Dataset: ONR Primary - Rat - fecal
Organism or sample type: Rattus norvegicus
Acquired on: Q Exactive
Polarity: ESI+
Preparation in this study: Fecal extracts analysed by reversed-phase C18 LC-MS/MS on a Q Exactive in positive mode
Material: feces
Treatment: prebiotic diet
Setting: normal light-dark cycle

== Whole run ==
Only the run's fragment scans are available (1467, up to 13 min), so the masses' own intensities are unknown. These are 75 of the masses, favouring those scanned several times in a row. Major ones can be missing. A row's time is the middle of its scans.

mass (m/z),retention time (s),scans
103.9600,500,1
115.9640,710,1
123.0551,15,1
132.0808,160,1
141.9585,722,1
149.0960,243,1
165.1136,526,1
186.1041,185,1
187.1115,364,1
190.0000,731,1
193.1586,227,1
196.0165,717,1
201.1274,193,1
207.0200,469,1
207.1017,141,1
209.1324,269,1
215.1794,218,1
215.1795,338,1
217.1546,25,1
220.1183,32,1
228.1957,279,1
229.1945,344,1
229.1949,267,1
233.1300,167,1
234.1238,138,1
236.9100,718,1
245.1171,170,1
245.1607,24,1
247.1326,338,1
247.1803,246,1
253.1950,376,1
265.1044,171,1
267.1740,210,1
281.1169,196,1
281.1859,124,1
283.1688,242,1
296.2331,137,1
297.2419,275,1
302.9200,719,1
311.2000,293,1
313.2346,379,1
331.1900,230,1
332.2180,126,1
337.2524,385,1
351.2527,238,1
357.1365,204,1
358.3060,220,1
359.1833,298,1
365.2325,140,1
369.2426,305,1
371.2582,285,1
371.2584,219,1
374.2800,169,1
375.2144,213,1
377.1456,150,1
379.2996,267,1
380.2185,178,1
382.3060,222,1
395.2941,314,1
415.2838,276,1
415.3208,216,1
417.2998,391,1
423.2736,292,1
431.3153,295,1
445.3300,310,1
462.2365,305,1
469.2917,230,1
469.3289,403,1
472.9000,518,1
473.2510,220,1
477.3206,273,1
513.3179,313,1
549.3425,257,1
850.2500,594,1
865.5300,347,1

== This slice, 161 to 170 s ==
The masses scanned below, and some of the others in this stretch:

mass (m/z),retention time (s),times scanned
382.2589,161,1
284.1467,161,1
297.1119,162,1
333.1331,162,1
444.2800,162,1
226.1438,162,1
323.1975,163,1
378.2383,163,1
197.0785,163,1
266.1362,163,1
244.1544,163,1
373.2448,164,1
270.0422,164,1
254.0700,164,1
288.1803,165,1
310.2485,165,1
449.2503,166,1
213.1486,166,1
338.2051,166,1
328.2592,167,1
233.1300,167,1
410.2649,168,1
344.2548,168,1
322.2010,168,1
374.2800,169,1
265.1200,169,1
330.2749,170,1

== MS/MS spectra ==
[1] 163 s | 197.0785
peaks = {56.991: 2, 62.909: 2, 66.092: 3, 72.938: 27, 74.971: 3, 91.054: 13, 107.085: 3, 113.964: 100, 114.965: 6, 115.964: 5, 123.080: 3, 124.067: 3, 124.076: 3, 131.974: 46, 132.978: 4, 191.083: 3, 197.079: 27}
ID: Likely inorganic or metal-containing ion. Confidence 0.80.

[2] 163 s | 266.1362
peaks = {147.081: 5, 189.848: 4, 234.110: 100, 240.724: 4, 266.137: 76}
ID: The ion is C12H21NNaO4+. Confidence 0.98.
Peak assignments: 266.137 precursor | 234.110 C11H17NNaO3+ loss of CH4O | 147.081 C10H11O+

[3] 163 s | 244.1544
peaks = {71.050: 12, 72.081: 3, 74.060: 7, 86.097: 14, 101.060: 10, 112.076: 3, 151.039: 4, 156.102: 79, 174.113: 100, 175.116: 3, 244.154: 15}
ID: The ion is C12H22NO4+. Confidence 0.99.
Peak assignments: 244.154 precursor | 174.113 C8H16NO3+ loss of C4H6O | 156.102 C8H14NO2+ loss of C4H8O2 | 101.060 C5H9O2+ loss of C7H13NO2 | 86.097 C5H12N+ loss of C7H10O4 | 74.060 C3H8NO+ loss of C9H14O3 | 71.050 C4H7O+ loss of C8H15NO3

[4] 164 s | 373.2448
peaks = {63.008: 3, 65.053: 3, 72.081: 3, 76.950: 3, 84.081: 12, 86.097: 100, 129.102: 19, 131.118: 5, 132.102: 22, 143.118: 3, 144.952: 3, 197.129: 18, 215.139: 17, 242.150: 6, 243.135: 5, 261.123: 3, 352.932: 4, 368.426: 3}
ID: Tentatively Leu-Gln-Ile, CCC(C)C(NC(=O)C(CCC(N)=O)NC(=O)C(N)CC(C)C)C(=O)O or a related isomer (C17H32N4O5, [M+H]+). Confidence 0.50.
Peak assignments: 243.135 C11H19N2O4+ loss of C6H14N2O | 242.150 C11H20N3O3+ loss of C6H13NO2 | 215.139 C10H19N2O3+ loss of C7H14N2O2 | 197.129 C10H17N2O2+ loss of C7H16N2O3 | 132.102 C6H14NO2+ | 131.118 C6H15N2O+ | 129.102 C6H13N2O+ | 86.097 C5H12N+ | 84.081 C5H10N+

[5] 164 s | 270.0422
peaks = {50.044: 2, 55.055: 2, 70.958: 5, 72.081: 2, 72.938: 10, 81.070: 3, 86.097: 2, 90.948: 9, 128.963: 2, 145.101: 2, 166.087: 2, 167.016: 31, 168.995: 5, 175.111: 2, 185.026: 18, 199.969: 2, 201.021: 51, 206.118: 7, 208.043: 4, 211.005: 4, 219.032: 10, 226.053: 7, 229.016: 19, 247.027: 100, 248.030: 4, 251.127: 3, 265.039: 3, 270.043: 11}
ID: Likely iron adduct ion: FeC10H16NO4+. Confidence 0.66.

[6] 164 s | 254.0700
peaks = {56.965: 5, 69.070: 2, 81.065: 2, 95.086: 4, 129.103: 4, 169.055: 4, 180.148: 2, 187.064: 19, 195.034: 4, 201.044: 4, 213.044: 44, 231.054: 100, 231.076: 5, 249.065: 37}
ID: Likely metal adduct ion. Confidence 0.73.

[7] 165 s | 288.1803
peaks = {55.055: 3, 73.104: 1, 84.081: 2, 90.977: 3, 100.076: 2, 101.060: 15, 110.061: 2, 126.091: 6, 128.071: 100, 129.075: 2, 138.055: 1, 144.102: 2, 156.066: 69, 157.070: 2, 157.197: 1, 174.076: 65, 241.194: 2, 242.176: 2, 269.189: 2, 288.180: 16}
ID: Ion C14H26NO5+, likely [M+H]+ of C14H25NO5; structure open. Confidence 0.90. Class: Carboxylic acids and derivatives.
Peak assignments: 288.180 precursor | 174.076 C7H12NO4+ loss of C7H14O | 156.066 C7H10NO3+ loss of C7H16O2 | 128.071 C6H10NO2+ loss of C8H16O3 | 126.091 C7H12NO+ loss of C7H14O4 | 101.060 C5H9O2+ loss of C9H17NO3

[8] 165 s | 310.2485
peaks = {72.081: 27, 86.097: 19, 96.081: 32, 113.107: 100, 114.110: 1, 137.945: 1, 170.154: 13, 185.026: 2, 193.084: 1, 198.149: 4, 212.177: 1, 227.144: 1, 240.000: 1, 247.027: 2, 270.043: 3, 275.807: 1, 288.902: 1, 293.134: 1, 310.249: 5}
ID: Tentative composition C17H32N3O2+. Confidence 0.73.
Peak assignments: 310.249 precursor | 198.149 C11H20NO2+ loss of C6H12N2 | 170.154 C10H20NO+ loss of C7H12N2O | 113.107 C6H13N2+ loss of C11H19NO2 | 96.081 C6H10N+ | 86.097 C5H12N+ | 72.081 C4H10N+

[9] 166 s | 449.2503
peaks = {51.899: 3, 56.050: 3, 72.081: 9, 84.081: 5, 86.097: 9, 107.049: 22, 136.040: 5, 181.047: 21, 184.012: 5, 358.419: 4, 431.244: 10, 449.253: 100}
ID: Low-mass fragments fit 107.049 C7H7O+, 86.097 C5H12N+, 84.081 C5H10N+, 72.081 C4H10N+, 56.050 C3H6N+.

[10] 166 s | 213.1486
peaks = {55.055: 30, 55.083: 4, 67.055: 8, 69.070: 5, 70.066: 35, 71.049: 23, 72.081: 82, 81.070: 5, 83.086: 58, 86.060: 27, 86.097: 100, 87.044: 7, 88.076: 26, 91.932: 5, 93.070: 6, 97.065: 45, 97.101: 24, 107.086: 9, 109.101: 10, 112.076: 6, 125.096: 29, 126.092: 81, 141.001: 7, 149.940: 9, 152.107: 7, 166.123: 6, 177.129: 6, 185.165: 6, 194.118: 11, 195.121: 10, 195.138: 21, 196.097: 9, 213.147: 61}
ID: Neutral losses: H2O to 195.138. Low-mass fragments fit 166.123 C10H16NO+, 152.107 C9H14NO+, 125.096 C8H13O+, 109.101 C8H13+, 107.086 C8H11+, 97.101 C7H13+, 97.065 C6H9O+, 93.070 C7H9+, 87.044 C4H7O2+, 83.086 C6H11+, 81.070 C6H9+, 71.049 C4H7O+, 69.070 C5H9+, 67.055 C5H7+, 55.055 C4H7+.

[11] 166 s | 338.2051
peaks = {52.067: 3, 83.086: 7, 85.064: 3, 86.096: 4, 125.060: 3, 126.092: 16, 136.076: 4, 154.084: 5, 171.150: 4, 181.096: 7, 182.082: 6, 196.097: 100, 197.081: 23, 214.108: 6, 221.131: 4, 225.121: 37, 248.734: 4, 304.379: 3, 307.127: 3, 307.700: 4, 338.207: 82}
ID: The ion is C15H29N3NaO4+. This scan alone may not settle the call. Confidence 0.92.
Peak assignments: 338.207 precursor | 225.121 C9H18N2NaO3+ loss of C6H11NO | 214.108 C10H16NO4+ loss of C5H13N2Na | 197.081 C10H13O4+ | 196.097 C10H14NO3+ | 182.082 C9H12NO3+ | 181.096 C9H13N2O2+ | 171.150 C9H19N2O+ loss of C6H10NNaO3 | 154.084 C6H13NNaO2+ loss of C9H16N2O2 | 126.092 C7H12NO+ | 83.086 C6H11+

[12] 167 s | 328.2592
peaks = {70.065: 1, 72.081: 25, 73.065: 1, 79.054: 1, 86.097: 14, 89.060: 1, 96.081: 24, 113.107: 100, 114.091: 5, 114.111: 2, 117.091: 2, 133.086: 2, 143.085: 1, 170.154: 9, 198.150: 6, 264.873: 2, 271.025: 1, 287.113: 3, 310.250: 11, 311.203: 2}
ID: Ion C17H34N3O3+, likely [M+H]+ of C17H33N3O3; structure open. Confidence 0.81.
Peak assignments: 310.250 C17H32N3O2+ loss of H2O | 198.150 C11H20NO2+ loss of C6H14N2O | 170.154 C10H20NO+ loss of C7H14N2O2 | 114.091 C6H12NO+ | 113.107 C6H13N2+ | 96.081 C6H10N+ | 86.097 C5H12N+ | 72.081 C4H10N+

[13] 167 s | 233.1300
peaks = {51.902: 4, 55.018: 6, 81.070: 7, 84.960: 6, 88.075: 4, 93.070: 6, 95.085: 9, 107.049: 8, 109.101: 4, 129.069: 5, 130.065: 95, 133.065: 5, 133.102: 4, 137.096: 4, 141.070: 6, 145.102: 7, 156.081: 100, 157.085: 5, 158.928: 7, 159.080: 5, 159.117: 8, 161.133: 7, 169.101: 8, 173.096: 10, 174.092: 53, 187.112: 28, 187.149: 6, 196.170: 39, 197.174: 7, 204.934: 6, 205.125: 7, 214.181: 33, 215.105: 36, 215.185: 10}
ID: Low-mass fragments fit 169.101 C13H13+, 161.133 C12H17+, 159.117 C12H15+, 156.081 C11H10N+, 145.102 C11H13+, 141.070 C11H9+, 130.065 C9H8N+, 107.049 C7H7O+, 95.085 C7H11+, 93.070 C7H9+, 81.070 C6H9+, 55.018 C3H3O+.

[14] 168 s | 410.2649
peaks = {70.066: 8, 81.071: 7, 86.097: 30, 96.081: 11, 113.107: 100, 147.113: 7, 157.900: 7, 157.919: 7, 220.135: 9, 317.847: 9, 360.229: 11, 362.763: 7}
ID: Ranked ion formulas (unconfirmed): C21H36N3O5+, score 0.60. The first would be C21H35N3O5 as [M+H]+. Under C21H36N3O5+: fragment formulas: 360.229 C20H30N3O3+, 147.113 C6H15N2O2+, 113.107 C6H13N2+, 96.081 C6H10N+, 86.097 C5H12N+, 81.071 C6H9+, 70.066 C4H8N+.

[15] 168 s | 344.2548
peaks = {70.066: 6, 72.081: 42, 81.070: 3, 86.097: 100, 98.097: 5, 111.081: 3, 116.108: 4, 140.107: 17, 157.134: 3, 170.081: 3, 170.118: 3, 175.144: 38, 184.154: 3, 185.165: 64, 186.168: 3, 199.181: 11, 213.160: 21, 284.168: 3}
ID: Ion C17H34N3O4+, likely [M+H]+ of C17H33N3O4; structure open. Confidence 0.95. Class: Polypeptides.
Candidates for C17H33N3O4 [M+H]+, with the chance of each: Val-Ile-Ile, CCC(C)C(NC(=O)C(NC(=O)C(N)C(C)C)C(C)CC)C(=O)O (0.06) | Val-Ile-Leu, CCC(C)C(NC(=O)C(N)C(C)C)C(=O)NC(CC(C)C)C(=O)O (0.04) | Val-Leu-Ile, CCC(C)C(NC(=O)C(CC(C)C)NC(=O)C(N)C(C)C)C(=O)O (0.03) | not listed (0.87)
Peak assignments: 213.160 C11H21N2O2+ loss of C6H13NO2 | 199.181 C11H23N2O+ loss of C6H11NO3 | 185.165 C10H21N2O+ loss of C7H13NO3 | 175.144 C8H19N2O2+ loss of C9H15NO2 | 140.107 C8H14NO+ | 116.108 C6H14NO+ | 98.097 C6H12N+ | 86.097 C5H12N+ | 72.081 C4H10N+ | 70.066 C4H8N+

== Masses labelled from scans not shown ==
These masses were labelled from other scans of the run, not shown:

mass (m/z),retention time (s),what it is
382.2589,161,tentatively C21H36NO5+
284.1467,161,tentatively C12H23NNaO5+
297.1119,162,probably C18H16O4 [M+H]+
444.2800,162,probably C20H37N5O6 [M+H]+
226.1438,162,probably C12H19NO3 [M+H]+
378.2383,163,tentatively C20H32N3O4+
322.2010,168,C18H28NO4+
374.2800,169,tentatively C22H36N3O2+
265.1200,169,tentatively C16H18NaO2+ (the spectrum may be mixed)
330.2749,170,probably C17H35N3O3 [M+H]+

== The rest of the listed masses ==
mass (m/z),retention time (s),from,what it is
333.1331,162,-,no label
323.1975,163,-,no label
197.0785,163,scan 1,probably an inorganic or metal-containing ion
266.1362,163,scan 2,C12H21NNaO4+
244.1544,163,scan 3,C12H22NO4+
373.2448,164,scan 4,"tentatively Leu-Gln-Ile or an isomer, C17H32N4O5 [M+H]+"
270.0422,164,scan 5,probably an iron adduct ion
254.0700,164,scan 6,probably a metal adduct ion
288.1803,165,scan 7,probably C14H25NO5 [M+H]+
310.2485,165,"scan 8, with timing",probably [M+H-H2O]+ of the molecule that gives 328.2592 (C17H33N3O3)
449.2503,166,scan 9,no label
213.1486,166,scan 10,no label
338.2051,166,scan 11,probably C15H29N3NaO4+
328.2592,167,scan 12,probably C17H33N3O3 [M+H]+
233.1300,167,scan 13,no label
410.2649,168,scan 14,no label
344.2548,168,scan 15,probably C17H33N3O4 [M+H]+

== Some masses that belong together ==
- At 167 s, 2 masses probably come from one molecule, C17H33N3O3: 328.2592 [M+H]+ and 310.2485 [M+H-H2O]+.